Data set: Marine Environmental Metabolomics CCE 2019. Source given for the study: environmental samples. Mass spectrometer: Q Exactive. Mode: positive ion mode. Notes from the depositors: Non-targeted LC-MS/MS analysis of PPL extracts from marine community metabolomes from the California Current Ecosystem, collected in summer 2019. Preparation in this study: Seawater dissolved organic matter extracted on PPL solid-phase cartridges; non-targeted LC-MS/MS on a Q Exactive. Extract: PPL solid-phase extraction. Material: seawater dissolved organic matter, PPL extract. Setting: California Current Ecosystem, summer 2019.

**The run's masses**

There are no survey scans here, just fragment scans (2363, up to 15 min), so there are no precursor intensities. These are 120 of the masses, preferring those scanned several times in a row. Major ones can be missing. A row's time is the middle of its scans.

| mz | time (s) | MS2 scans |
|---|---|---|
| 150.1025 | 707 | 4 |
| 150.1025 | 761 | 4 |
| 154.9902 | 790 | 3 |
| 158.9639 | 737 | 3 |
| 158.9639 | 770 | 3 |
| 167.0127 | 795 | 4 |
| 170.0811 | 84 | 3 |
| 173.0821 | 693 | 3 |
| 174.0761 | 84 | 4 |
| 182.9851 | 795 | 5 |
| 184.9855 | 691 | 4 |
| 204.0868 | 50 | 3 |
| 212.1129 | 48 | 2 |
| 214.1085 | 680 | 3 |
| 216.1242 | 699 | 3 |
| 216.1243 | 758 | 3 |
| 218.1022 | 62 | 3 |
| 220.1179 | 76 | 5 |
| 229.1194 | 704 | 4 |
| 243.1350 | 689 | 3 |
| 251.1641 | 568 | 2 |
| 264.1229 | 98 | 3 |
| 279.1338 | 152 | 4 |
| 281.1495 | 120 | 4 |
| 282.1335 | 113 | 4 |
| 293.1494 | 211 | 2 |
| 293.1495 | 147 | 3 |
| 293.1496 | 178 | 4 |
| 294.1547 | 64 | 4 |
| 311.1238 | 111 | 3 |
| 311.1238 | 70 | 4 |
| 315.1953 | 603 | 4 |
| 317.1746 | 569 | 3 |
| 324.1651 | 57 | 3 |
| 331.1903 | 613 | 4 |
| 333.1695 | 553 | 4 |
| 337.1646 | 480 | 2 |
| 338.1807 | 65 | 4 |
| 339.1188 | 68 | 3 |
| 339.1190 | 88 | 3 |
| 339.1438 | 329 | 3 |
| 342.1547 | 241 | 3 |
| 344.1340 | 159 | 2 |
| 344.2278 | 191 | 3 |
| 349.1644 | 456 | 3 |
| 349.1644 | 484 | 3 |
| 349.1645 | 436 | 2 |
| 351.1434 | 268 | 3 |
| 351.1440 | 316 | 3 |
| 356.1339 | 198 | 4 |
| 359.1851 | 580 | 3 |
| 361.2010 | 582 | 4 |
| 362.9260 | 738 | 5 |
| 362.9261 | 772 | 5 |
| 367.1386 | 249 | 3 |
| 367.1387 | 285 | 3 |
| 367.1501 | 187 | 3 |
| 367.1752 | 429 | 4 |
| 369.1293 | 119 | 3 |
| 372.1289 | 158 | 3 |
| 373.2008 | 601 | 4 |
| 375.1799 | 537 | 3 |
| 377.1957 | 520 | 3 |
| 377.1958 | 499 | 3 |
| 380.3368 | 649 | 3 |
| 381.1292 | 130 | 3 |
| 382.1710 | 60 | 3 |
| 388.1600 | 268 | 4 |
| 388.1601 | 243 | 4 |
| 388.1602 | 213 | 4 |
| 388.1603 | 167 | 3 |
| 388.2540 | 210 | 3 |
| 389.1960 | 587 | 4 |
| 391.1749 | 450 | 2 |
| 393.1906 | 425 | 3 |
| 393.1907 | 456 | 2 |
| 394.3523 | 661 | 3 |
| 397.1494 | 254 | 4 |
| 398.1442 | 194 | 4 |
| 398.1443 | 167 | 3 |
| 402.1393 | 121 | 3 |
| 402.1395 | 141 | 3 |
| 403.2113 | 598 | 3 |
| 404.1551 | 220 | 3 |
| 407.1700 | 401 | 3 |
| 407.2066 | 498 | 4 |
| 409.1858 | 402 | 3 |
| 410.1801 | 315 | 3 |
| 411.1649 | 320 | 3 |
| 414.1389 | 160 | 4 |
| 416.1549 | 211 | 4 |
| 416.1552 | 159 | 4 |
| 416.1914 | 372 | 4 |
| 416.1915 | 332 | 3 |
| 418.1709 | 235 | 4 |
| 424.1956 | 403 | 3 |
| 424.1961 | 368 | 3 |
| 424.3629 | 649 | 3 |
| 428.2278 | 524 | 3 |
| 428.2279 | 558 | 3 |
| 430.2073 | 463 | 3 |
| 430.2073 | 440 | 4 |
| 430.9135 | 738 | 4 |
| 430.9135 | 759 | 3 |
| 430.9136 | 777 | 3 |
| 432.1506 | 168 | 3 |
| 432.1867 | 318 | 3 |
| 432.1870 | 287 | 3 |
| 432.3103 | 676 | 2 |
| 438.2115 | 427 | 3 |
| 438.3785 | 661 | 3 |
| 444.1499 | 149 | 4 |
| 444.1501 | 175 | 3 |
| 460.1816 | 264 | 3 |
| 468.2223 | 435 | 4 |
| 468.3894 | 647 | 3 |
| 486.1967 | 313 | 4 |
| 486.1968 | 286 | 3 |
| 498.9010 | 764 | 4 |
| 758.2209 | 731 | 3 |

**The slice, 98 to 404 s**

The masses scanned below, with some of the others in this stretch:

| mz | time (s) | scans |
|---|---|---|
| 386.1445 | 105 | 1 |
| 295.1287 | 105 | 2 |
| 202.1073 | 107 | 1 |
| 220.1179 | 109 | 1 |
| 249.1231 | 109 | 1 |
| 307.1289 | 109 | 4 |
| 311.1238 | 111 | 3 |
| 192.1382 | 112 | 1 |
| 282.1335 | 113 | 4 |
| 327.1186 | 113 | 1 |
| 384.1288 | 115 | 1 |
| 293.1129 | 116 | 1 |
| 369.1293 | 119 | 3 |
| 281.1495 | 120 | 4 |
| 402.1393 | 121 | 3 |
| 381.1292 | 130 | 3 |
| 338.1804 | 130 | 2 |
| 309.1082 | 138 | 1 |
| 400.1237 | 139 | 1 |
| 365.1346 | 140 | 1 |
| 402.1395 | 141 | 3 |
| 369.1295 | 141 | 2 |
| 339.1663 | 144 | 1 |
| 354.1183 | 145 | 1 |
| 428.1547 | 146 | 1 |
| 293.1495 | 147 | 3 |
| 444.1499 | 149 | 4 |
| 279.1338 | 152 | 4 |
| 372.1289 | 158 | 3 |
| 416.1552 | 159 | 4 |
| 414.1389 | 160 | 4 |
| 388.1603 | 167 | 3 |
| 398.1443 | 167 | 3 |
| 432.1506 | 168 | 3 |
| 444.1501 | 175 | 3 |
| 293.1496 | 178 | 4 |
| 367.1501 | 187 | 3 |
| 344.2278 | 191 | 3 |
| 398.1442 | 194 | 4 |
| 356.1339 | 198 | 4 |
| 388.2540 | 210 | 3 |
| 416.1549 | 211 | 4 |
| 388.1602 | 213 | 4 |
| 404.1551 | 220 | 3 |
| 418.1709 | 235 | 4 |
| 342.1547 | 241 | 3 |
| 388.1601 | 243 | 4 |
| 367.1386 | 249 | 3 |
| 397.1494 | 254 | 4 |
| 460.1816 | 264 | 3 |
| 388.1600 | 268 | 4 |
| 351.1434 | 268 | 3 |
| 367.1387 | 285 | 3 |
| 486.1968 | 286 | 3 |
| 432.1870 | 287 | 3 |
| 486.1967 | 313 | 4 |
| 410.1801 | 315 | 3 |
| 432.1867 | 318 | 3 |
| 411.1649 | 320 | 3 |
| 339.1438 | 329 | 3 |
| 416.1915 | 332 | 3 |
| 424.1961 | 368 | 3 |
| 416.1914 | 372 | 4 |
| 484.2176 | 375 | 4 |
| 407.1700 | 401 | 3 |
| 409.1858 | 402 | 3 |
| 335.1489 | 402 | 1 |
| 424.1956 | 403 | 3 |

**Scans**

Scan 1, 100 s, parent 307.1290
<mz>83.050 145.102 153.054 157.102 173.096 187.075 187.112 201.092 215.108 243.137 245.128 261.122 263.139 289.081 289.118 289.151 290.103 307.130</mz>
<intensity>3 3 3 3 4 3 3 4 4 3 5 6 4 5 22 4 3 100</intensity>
Ion formula C15H19N2O5+; adduct and structure open. Confidence 1.00.
Peak assignments: m/z 83.050 C5H7O+; m/z 145.102 C11H13+ loss of C4H6N2O5; m/z 153.054 C8H9O3+ loss of C7H10N2O2; m/z 187.075 C12H11O2+ loss of C3H8N2O3; m/z 187.112 C13H15O+ loss of C2H4N2O4; m/z 201.092 C13H13O2+ loss of C2H6N2O3; m/z 215.108 C14H15O2+ loss of CH4N2O3; m/z 245.128 C14H17N2O2+ loss of CH2O3; m/z 263.139 C14H19N2O3+ loss of CO2; m/z 289.118 C15H17N2O4+ loss of H2O; m/z 290.103 C15H16NO5+ loss of NH3; m/z 307.130 C15H19N2O5+ (precursor)

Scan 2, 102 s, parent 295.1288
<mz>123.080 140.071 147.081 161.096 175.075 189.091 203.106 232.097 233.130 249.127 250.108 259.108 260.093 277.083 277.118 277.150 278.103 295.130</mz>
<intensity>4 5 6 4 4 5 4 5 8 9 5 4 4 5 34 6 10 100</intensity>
Ion formula C14H19N2O5+; adduct and structure open. Confidence 1.00.
Peak assignments: m/z 123.080 C8H11O+ loss of C6H8N2O4; m/z 140.071 C7H10NO2+ loss of C7H9NO3; m/z 147.081 C10H11O+ loss of C4H8N2O4; m/z 161.096 C11H13O+ loss of C3H6N2O4; m/z 175.075 C11H11O2+ loss of C3H8N2O3; m/z 189.091 C12H13O2+ loss of C2H6N2O3; m/z 203.106 C13H15O2+ loss of CH4N2O3; m/z 232.097 C13H14NO3+ loss of CH5NO2; m/z 233.130 C13H17N2O2+ loss of CH2O3; m/z 250.108 C13H16NO4+ loss of CH3NO; m/z 259.108 C14H15N2O3+ loss of 2 H2O; m/z 260.093 C14H14NO4+ loss of H2O + NH3; m/z 277.118 C14H17N2O4+ loss of H2O; m/z 278.103 C14H16NO5+ loss of NH3; m/z 295.130 C14H19N2O5+ (precursor)

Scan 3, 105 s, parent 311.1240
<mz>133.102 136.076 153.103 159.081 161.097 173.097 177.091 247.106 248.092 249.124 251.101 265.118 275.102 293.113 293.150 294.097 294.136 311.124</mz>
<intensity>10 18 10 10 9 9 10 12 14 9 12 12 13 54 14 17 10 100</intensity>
Ion formula C14H19N2O6+; adduct and structure open. Confidence 1.00.
Peak assignments: m/z 133.102 C10H13+ loss of C4H6N2O6; m/z 136.076 C8H10NO+ loss of C6H9NO5; m/z 153.103 C8H13N2O+ loss of C6H6O5; m/z 159.081 C11H11O+ loss of C3H8N2O5; m/z 161.097 C11H13O+ loss of C3H6N2O5; m/z 177.091 C11H13O2+ loss of C3H6N2O4; m/z 248.092 C13H14NO4+ loss of CH5NO2; m/z 249.124 C13H17N2O3+ loss of CH2O3; m/z 265.118 C13H17N2O4+ loss of CH2O2; m/z 293.113 C14H17N2O5+ loss of H2O; m/z 294.097 C14H16NO6+ loss of NH3; m/z 311.124 C14H19N2O6+ (precursor)

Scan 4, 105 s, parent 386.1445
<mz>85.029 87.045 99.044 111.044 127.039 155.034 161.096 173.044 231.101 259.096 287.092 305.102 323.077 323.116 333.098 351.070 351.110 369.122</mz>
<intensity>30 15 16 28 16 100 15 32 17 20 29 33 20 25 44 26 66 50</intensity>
Likely formula C17H20O9 ([M+NH4]+, ion C17H24NO9+). Confidence 0.95.
Peak assignments: m/z 85.029 C4H5O2+; m/z 87.045 C4H7O2+; m/z 99.044 C5H7O2+; m/z 111.044 C6H7O2+; m/z 127.039 C6H7O3+; m/z 155.034 C7H7O4+; m/z 161.096 C11H13O+; m/z 173.044 C7H9O5+; m/z 231.101 C14H15O3+ loss of C3H9NO6; m/z 259.096 C15H15O4+; m/z 287.092 C16H15O5+; m/z 305.102 C16H17O6+; m/z 323.077 C15H15O8+; m/z 333.098 C17H17O7+ loss of 2 H2O + NH3; m/z 351.110 C17H19O8+ loss of H2O + NH3

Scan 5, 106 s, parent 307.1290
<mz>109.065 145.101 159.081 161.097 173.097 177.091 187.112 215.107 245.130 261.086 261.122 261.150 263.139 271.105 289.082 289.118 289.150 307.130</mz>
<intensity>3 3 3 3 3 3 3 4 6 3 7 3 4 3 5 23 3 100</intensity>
Ion formula C15H19N2O5+; adduct and structure open. Confidence 1.00.
Peak assignments: m/z 109.065 C7H9O+ loss of C8H10N2O4; m/z 145.101 C11H13+ loss of C4H6N2O5; m/z 159.081 C11H11O+ loss of C4H8N2O4; m/z 161.097 C11H13O+ loss of C4H6N2O4; m/z 177.091 C11H13O2+ loss of C4H6N2O3; m/z 187.112 C13H15O+ loss of C2H4N2O4; m/z 215.107 C14H15O2+ loss of CH4N2O3; m/z 245.130 C14H17N2O2+ loss of CH2O3; m/z 263.139 C14H19N2O3+ loss of CO2; m/z 289.118 C15H17N2O4+ loss of H2O; m/z 307.130 C15H19N2O5+ (precursor)

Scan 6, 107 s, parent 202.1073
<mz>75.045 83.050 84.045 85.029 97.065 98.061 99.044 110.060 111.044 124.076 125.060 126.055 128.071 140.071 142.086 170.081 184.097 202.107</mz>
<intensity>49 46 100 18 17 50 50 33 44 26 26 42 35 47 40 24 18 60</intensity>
Ion formula C9H16NO4+; adduct and structure open. Confidence 1.00.
Peak assignments: m/z 75.045 C3H7O2+ loss of C6H9NO2; m/z 83.050 C5H7O+ loss of C4H9NO3; m/z 84.045 C4H6NO+ loss of C5H10O3; m/z 85.029 C4H5O2+ loss of C5H11NO2; m/z 97.065 C6H9O+ loss of C3H7NO3; m/z 98.061 C5H8NO+ loss of C4H8O3; m/z 99.044 C5H7O2+ loss of C4H9NO2; m/z 110.060 C6H8NO+ loss of C3H8O3; m/z 111.044 C6H7O2+ loss of C3H9NO2; m/z 124.076 C7H10NO+ loss of C2H6O3; m/z 125.060 C7H9O2+ loss of C2H7NO2; m/z 126.055 C6H8NO2+ loss of C3H8O2; m/z 128.071 C6H10NO2+ loss of C3H6O2; m/z 140.071 C7H10NO2+ loss of C2H6O2; m/z 142.086 C7H12NO2+ loss of C2H4O2; m/z 170.081 C8H12NO3+ loss of CH4O; m/z 184.097 C9H14NO3+ loss of H2O; m/z 202.107 C9H16NO4+ (precursor)

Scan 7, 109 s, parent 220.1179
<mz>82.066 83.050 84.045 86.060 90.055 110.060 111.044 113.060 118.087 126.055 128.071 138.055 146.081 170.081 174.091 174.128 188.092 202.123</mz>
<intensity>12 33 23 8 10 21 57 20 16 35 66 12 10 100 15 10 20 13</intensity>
Likely formula C9H17NO5 ([M+H]+, ion C9H18NO5+). Confidence 0.96. Class: Organooxygen compounds.
Peak assignments: m/z 82.066 C5H8N+ loss of C4H10O5; m/z 83.050 C5H7O+ loss of C4H11NO4; m/z 84.045 C4H6NO+ loss of C5H12O4; m/z 86.060 C4H8NO+ loss of C5H10O4; m/z 90.055 C3H8NO2+ loss of C6H10O3; m/z 110.060 C6H8NO+; m/z 111.044 C6H7O2+; m/z 113.060 C6H9O2+ loss of C3H9NO3; m/z 118.087 C5H12NO2+ loss of C4H6O3; m/z 126.055 C6H8NO2+; m/z 128.071 C6H10NO2+ loss of C3H8O3; m/z 138.055 C7H8NO2+; m/z 146.081 C6H12NO3+ loss of C3H6O2; m/z 170.081 C8H12NO3+; m/z 188.092 C8H14NO4+ loss of CH4O

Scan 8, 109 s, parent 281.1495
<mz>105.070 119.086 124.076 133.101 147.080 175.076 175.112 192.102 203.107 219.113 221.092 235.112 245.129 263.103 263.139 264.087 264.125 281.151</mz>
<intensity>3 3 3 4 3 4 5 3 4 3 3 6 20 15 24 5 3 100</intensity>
Ion formula C14H21N2O4+; adduct and structure open. Confidence 0.95.
Peak assignments: m/z 105.070 C8H9+ loss of C6H12N2O4; m/z 119.086 C9H11+ loss of C5H10N2O4; m/z 124.076 C7H10NO+ loss of C7H11NO3; m/z 133.101 C10H13+ loss of C4H8N2O4; m/z 147.080 C10H11O+ loss of C4H10N2O3; m/z 175.076 C11H11O2+ loss of C3H10N2O2; m/z 175.112 C12H15O+ loss of C2H6N2O3; m/z 192.102 C11H14NO2+ loss of C3H7NO2; m/z 203.107 C13H15O2+ loss of CH6N2O2; m/z 219.113 C12H15N2O2+ loss of C2H6O2; m/z 221.092 C11H13N2O3+ loss of C3H8O; m/z 245.129 C14H17N2O2+ loss of 2 H2O; m/z 263.139 C14H19N2O3+ loss of H2O; m/z 264.125 C14H18NO4+ loss of NH3; m/z 281.151 C14H21N2O4+ (precursor)

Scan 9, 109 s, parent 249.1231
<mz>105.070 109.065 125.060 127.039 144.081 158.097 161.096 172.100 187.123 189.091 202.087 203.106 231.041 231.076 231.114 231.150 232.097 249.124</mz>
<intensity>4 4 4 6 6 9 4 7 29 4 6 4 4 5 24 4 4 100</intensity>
Best ion formula, uncertain: C13H17N2O3+. Confidence 0.81.
Peak assignments: m/z 105.070 C8H9+ loss of C5H8N2O3; m/z 109.065 C7H9O+ loss of C6H8N2O2; m/z 125.060 C7H9O2+ loss of C6H8N2O; m/z 127.039 C6H7O3+ loss of C7H10N2; m/z 144.081 C10H10N+ loss of C3H7NO3; m/z 158.097 C11H12N+ loss of C2H5NO3; m/z 161.096 C11H13O+ loss of C2H4N2O2; m/z 172.100 C11H12N2+•; m/z 187.123 C12H15N2+ loss of CH2O3; m/z 189.091 C12H13O2+ loss of CH4N2O; m/z 202.087 C12H12NO2+ loss of CH5NO; m/z 231.114 C13H15N2O2+ loss of H2O; m/z 232.097 C13H14NO3+ loss of NH3; m/z 249.124 C13H17N2O3+ (precursor)

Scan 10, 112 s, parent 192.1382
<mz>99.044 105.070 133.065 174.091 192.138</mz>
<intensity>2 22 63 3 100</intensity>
Ion formula C12H18NO+; adduct and structure open. Confidence 1.00.
Possible structures for C12H18NO [M]+ (probability): trimethyl-[2-(4-methylphenyl)-2-oxoethyl]azanium, Cc1ccc(C(=O)C[N+](C)(C)C)cc1, p=0.25; none of these, p=0.75
Peak assignments: m/z 105.070 C8H9+ loss of C4H9NO; m/z 133.065 C9H9O+ loss of C3H9N; m/z 192.138 C12H18NO+ (precursor)

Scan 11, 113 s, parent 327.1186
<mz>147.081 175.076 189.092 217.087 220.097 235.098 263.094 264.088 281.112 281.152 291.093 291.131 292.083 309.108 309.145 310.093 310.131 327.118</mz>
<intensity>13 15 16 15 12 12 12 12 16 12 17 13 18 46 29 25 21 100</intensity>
Ion formula C14H19N2O7+; adduct and structure open. Confidence 0.95.
Peak assignments: m/z 147.081 C10H11O+ loss of C4H8N2O6; m/z 175.076 C11H11O2+ loss of C3H8N2O5; m/z 189.092 C12H13O2+ loss of C2H6N2O5; m/z 217.087 C13H13O3+ loss of CH6N2O4; m/z 220.097 C12H14NO3+ loss of C2H5NO4; m/z 235.098 C13H15O4+ loss of CH4N2O3; m/z 264.088 C13H14NO5+ loss of CH5NO2; m/z 292.083 C14H14NO6+ loss of H2O + NH3; m/z 309.108 C14H17N2O6+ loss of H2O; m/z 310.093 C14H16NO7+ loss of NH3; m/z 327.118 C14H19N2O7+ (precursor)

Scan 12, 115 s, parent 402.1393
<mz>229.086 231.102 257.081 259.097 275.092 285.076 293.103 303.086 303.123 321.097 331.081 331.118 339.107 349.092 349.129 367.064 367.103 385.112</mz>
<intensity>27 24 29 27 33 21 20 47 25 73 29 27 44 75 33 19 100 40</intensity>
Likely formula C17H20O10 ([M+NH4]+, ion C17H24NO10+). Confidence 0.97.
Peak assignments: m/z 229.086 C14H13O3+; m/z 231.102 C14H15O3+ loss of C3H9NO7; m/z 257.081 C15H13O4+; m/z 259.097 C15H15O4+; m/z 275.092 C15H15O5+; m/z 285.076 C16H13O5+; m/z 293.103 C15H17O6+ loss of C2H7NO4; m/z 303.086 C16H15O6+; m/z 321.097 C16H17O7+; m/z 339.107 C16H19O8+ loss of CH5NO2; m/z 349.092 C17H17O8+ loss of 2 H2O + NH3; m/z 367.103 C17H19O9+ loss of H2O + NH3

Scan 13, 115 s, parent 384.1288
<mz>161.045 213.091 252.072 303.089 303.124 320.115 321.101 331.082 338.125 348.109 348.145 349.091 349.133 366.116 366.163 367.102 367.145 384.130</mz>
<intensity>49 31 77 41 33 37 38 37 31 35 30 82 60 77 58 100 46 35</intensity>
Best ion formula, uncertain: C17H22NO9+. Confidence 0.84.
Peak assignments: m/z 161.045 C6H9O5+; m/z 213.091 C14H13O2+ loss of C3H9NO7; m/z 252.072 C8H14NO8+ loss of C9H8O; m/z 303.089 C16H15O6+; m/z 320.115 C16H18NO6+ loss of CH2O2 + H2O; m/z 331.082 C17H15O7+ loss of 2 H2O + NH3; m/z 338.125 C16H20NO7+ loss of CH2O2; m/z 348.109 C17H18NO7+ loss of 2 H2O; m/z 349.091 C17H17O8+ loss of H2O + NH3; m/z 367.102 C17H19O9+ loss of NH3; m/z 384.130 C17H22NO9+ (precursor)

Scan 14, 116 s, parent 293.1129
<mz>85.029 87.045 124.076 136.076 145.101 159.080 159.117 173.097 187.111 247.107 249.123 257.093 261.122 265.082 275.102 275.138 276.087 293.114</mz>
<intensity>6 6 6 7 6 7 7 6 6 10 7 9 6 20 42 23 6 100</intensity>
Ion formula C14H17N2O5+; adduct and structure open. Confidence 0.99.
Peak assignments: m/z 85.029 C4H5O2+; m/z 87.045 C4H7O2+; m/z 124.076 C7H10NO+ loss of C7H7NO4; m/z 136.076 C8H10NO+ loss of C6H7NO4; m/z 145.101 C11H13+ loss of C3H4N2O5; m/z 159.080 C11H11O+ loss of C3H6N2O4; m/z 159.117 C12H15+ loss of C2H2N2O5; m/z 187.111 C13H15O+ loss of CH2N2O4; m/z 249.123 C13H17N2O3+ loss of CO2; m/z 257.093 C14H13N2O3+ loss of 2 H2O; m/z 265.082 C12H13N2O5+ loss of C2H4; m/z 275.102 C14H15N2O4+ loss of H2O; m/z 276.087 C14H14NO5+ loss of NH3; m/z 293.114 C14H17N2O5+ (precursor)

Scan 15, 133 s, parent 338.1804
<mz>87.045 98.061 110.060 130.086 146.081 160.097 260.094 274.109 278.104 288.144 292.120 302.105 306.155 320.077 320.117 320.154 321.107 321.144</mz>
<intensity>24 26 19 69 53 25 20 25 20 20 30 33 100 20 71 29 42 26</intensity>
Best ion formula, uncertain: C14H28NO8+.

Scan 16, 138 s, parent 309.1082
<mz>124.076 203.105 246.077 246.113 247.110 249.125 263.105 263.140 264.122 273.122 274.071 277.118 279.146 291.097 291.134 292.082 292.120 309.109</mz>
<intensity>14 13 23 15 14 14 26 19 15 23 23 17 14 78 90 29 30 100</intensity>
Likely formula C14H16N2O6 ([M+H]+, ion C14H17N2O6+). A better scan would help confirm this. Confidence 0.81.
Peak assignments: m/z 124.076 C7H10NO+ loss of C7H7NO5; m/z 246.077 C13H12NO4+ loss of CH5NO2; m/z 263.105 C13H15N2O4+ loss of CH2O2; m/z 274.071 C14H12NO5+ loss of H2O + NH3; m/z 291.097 C14H15N2O5+ loss of H2O; m/z 292.082 C14H14NO6+ loss of NH3; m/z 309.109 C14H17N2O6+ (precursor)

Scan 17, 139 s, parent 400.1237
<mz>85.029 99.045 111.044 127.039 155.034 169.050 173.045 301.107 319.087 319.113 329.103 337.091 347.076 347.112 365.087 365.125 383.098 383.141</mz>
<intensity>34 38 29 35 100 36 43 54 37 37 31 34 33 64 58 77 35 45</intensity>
Best ion formula, uncertain: C17H22NO10+. Confidence 0.76.
Peak assignments: m/z 85.029 C4H5O2+; m/z 99.045 C5H7O2+; m/z 111.044 C6H7O2+; m/z 127.039 C6H7O3+; m/z 155.034 C7H7O4+; m/z 169.050 C8H9O4+; m/z 173.045 C7H9O5+; m/z 347.076 C17H15O8+ loss of 2 H2O + NH3; m/z 365.087 C17H17O9+ loss of H2O + NH3; m/z 383.098 C17H19O10+ loss of NH3

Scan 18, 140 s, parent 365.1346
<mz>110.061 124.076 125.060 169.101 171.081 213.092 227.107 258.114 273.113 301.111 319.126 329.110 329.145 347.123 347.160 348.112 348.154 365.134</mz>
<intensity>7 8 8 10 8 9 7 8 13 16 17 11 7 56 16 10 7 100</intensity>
Best ion formula, uncertain: C17H21N2O7+. A better scan would help confirm this.

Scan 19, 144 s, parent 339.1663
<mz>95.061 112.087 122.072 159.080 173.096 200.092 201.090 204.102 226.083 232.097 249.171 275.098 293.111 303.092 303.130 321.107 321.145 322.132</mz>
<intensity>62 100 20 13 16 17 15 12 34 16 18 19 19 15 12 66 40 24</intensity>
By mass alone: 122.072 C6H8N3+, 112.087 C5H10N3+, 95.061 C5H7N2+. No confident formula. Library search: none.

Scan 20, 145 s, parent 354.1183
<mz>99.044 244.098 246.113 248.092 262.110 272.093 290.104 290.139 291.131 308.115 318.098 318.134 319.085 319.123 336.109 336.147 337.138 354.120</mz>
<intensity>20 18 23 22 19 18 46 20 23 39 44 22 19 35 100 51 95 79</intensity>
Best ion formula, uncertain: C16H20NO8+. Confidence 0.67.
Peak assignments: m/z 99.044 C5H7O2+; m/z 244.098 C14H14NO3+ loss of C2H6O5; m/z 246.113 C14H16NO3+ loss of C2H4O5; m/z 248.092 C13H14NO4+ loss of C3H6O4; m/z 272.093 C15H14NO4+; m/z 290.104 C15H16NO5+ loss of CH2O2 + H2O; m/z 308.115 C15H18NO6+ loss of CH2O2; m/z 318.098 C16H16NO6+ loss of 2 H2O; m/z 336.109 C16H18NO7+ loss of H2O; m/z 354.120 C16H20NO8+ (precursor)

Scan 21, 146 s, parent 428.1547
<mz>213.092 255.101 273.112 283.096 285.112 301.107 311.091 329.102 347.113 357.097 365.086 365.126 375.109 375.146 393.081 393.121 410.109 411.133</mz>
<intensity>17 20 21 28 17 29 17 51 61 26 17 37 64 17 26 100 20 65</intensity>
Likely formula C19H22O10 ([M+NH4]+, ion C19H26NO10+). Confidence 0.83.
Peak assignments: m/z 213.092 C14H13O2+; m/z 273.112 C16H17O4+ loss of C3H9NO6; m/z 285.112 C17H17O4+; m/z 301.107 C17H17O5+; m/z 311.091 C18H15O5+; m/z 329.102 C18H17O6+; m/z 347.113 C18H19O7+; m/z 357.097 C19H17O7+; m/z 365.126 C18H21O8+ loss of CH5NO2; m/z 375.109 C19H19O8+ loss of 2 H2O + NH3; m/z 393.121 C19H21O9+ loss of H2O + NH3

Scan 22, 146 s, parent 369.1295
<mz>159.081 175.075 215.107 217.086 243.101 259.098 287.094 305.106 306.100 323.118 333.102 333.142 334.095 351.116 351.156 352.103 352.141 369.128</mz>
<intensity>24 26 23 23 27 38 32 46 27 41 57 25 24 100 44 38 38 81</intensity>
Mass differences fit H2O + NH3 to 334.095. No confident formula. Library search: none.

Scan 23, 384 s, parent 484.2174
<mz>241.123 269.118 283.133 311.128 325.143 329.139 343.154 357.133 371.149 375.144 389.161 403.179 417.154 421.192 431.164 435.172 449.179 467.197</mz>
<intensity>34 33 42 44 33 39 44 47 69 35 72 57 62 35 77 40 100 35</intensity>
Likely formula C23H30O10 ([M+NH4]+, ion C23H34NO10+).

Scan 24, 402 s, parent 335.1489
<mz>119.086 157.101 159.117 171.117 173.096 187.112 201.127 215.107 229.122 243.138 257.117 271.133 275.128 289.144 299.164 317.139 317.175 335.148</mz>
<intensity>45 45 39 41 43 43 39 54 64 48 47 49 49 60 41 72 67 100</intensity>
Likely formula C18H22O6 ([M+H]+, ion C18H23O6+). Confidence 0.73.
Peak assignments: m/z 119.086 C9H11+; m/z 159.117 C12H15+ loss of C6H8O6; m/z 171.117 C13H15+ loss of C5H8O6; m/z 187.112 C13H15O+ loss of C5H8O5; m/z 201.127 C14H17O+ loss of C4H6O5; m/z 215.107 C14H15O2+ loss of C4H8O4; m/z 229.122 C15H17O2+ loss of C3H6O4; m/z 243.138 C16H19O2+ loss of C2H4O4; m/z 257.117 C16H17O3+ loss of C2H6O3; m/z 271.133 C17H19O3+ loss of CH2O2 + H2O; m/z 275.128 C16H19O4+ loss of C2H4O2; m/z 289.144 C17H21O4+ loss of CH2O2; m/z 317.139 C18H21O5+ loss of H2O; m/z 335.148 C18H23O6+ (precursor)

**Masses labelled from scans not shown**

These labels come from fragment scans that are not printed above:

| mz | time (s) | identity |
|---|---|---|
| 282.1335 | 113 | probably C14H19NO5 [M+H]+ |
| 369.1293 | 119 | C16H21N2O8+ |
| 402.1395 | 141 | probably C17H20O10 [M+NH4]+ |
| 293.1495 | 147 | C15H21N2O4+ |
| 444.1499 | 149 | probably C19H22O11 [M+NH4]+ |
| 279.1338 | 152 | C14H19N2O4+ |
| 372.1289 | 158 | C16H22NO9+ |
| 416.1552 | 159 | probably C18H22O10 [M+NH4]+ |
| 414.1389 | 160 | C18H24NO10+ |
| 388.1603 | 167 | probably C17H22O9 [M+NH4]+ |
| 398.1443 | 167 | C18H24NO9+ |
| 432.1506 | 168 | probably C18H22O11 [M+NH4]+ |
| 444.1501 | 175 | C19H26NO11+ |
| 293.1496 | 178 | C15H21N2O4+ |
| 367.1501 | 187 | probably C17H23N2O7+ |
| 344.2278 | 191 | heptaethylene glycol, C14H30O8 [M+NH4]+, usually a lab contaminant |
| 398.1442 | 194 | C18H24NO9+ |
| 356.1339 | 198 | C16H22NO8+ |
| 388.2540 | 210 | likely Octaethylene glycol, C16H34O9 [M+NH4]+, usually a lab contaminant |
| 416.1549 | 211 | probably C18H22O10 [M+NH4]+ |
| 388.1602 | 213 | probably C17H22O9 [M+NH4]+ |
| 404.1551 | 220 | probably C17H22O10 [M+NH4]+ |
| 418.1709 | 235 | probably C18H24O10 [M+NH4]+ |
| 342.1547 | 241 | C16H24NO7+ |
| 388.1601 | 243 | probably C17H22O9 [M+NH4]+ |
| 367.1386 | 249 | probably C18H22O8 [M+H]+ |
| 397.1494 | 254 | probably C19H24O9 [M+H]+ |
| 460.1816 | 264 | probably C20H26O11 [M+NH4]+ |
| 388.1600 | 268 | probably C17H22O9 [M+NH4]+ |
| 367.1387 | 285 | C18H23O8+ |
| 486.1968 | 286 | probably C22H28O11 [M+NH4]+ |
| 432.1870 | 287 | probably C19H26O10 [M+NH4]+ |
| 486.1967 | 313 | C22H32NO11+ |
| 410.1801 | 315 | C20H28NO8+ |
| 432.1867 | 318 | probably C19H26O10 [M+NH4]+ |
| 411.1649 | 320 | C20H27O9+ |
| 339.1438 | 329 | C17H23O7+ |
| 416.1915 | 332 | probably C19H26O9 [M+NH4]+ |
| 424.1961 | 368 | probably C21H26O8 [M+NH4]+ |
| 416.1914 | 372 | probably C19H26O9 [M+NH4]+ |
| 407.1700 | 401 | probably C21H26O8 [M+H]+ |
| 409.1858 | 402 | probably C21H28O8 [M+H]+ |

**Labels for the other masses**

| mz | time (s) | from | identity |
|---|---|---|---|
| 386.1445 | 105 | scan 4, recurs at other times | probably C17H20O9 [M+NH4]+ (perhaps background, or a peak's tail) |
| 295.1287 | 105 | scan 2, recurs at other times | C14H19N2O5+ (perhaps background, or a peak's tail) |
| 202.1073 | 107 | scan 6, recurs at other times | C9H16NO4+ (perhaps background, or a peak's tail) |
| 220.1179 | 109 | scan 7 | probably C9H17NO5 [M+H]+ |
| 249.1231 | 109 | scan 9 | tentatively C13H17N2O3+ |
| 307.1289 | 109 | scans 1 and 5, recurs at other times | C15H19N2O5+ (perhaps background, or a peak's tail) |
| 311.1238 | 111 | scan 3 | C14H19N2O6+ |
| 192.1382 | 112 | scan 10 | C12H18NO+ |
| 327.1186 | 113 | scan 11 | C14H19N2O7+ |
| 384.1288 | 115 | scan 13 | tentatively C17H22NO9+ |
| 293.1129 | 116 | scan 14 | C14H17N2O5+ |
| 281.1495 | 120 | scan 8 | C14H21N2O4+ |
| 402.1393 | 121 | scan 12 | probably C17H20O10 [M+NH4]+ |
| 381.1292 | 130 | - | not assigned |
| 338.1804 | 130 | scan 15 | tentatively C14H28NO8+ |
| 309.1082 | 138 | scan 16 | probably C14H16N2O6 [M+H]+ |
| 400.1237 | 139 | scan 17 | tentatively C17H22NO10+ |
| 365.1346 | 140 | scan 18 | tentatively C17H21N2O7+ |
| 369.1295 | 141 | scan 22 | not assigned |
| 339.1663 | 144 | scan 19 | not assigned |
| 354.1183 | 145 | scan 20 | tentatively C16H20NO8+ |
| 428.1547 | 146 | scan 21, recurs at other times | probably C19H22O10 [M+NH4]+ (perhaps background, or a peak's tail) |
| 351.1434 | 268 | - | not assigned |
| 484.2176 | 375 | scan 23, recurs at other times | probably C23H30O10 [M+NH4]+ (perhaps background, or a peak's tail) |
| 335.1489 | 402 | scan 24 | probably C18H22O6 [M+H]+ |
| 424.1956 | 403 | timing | probably [M+NH4]+ of the molecule that gives 407.1700 (C21H26O8) |

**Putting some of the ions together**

- At 401 s, 2 masses probably come from one molecule, C21H26O8: 407.1700 [M+H]+ and 424.1956 [M+NH4]+.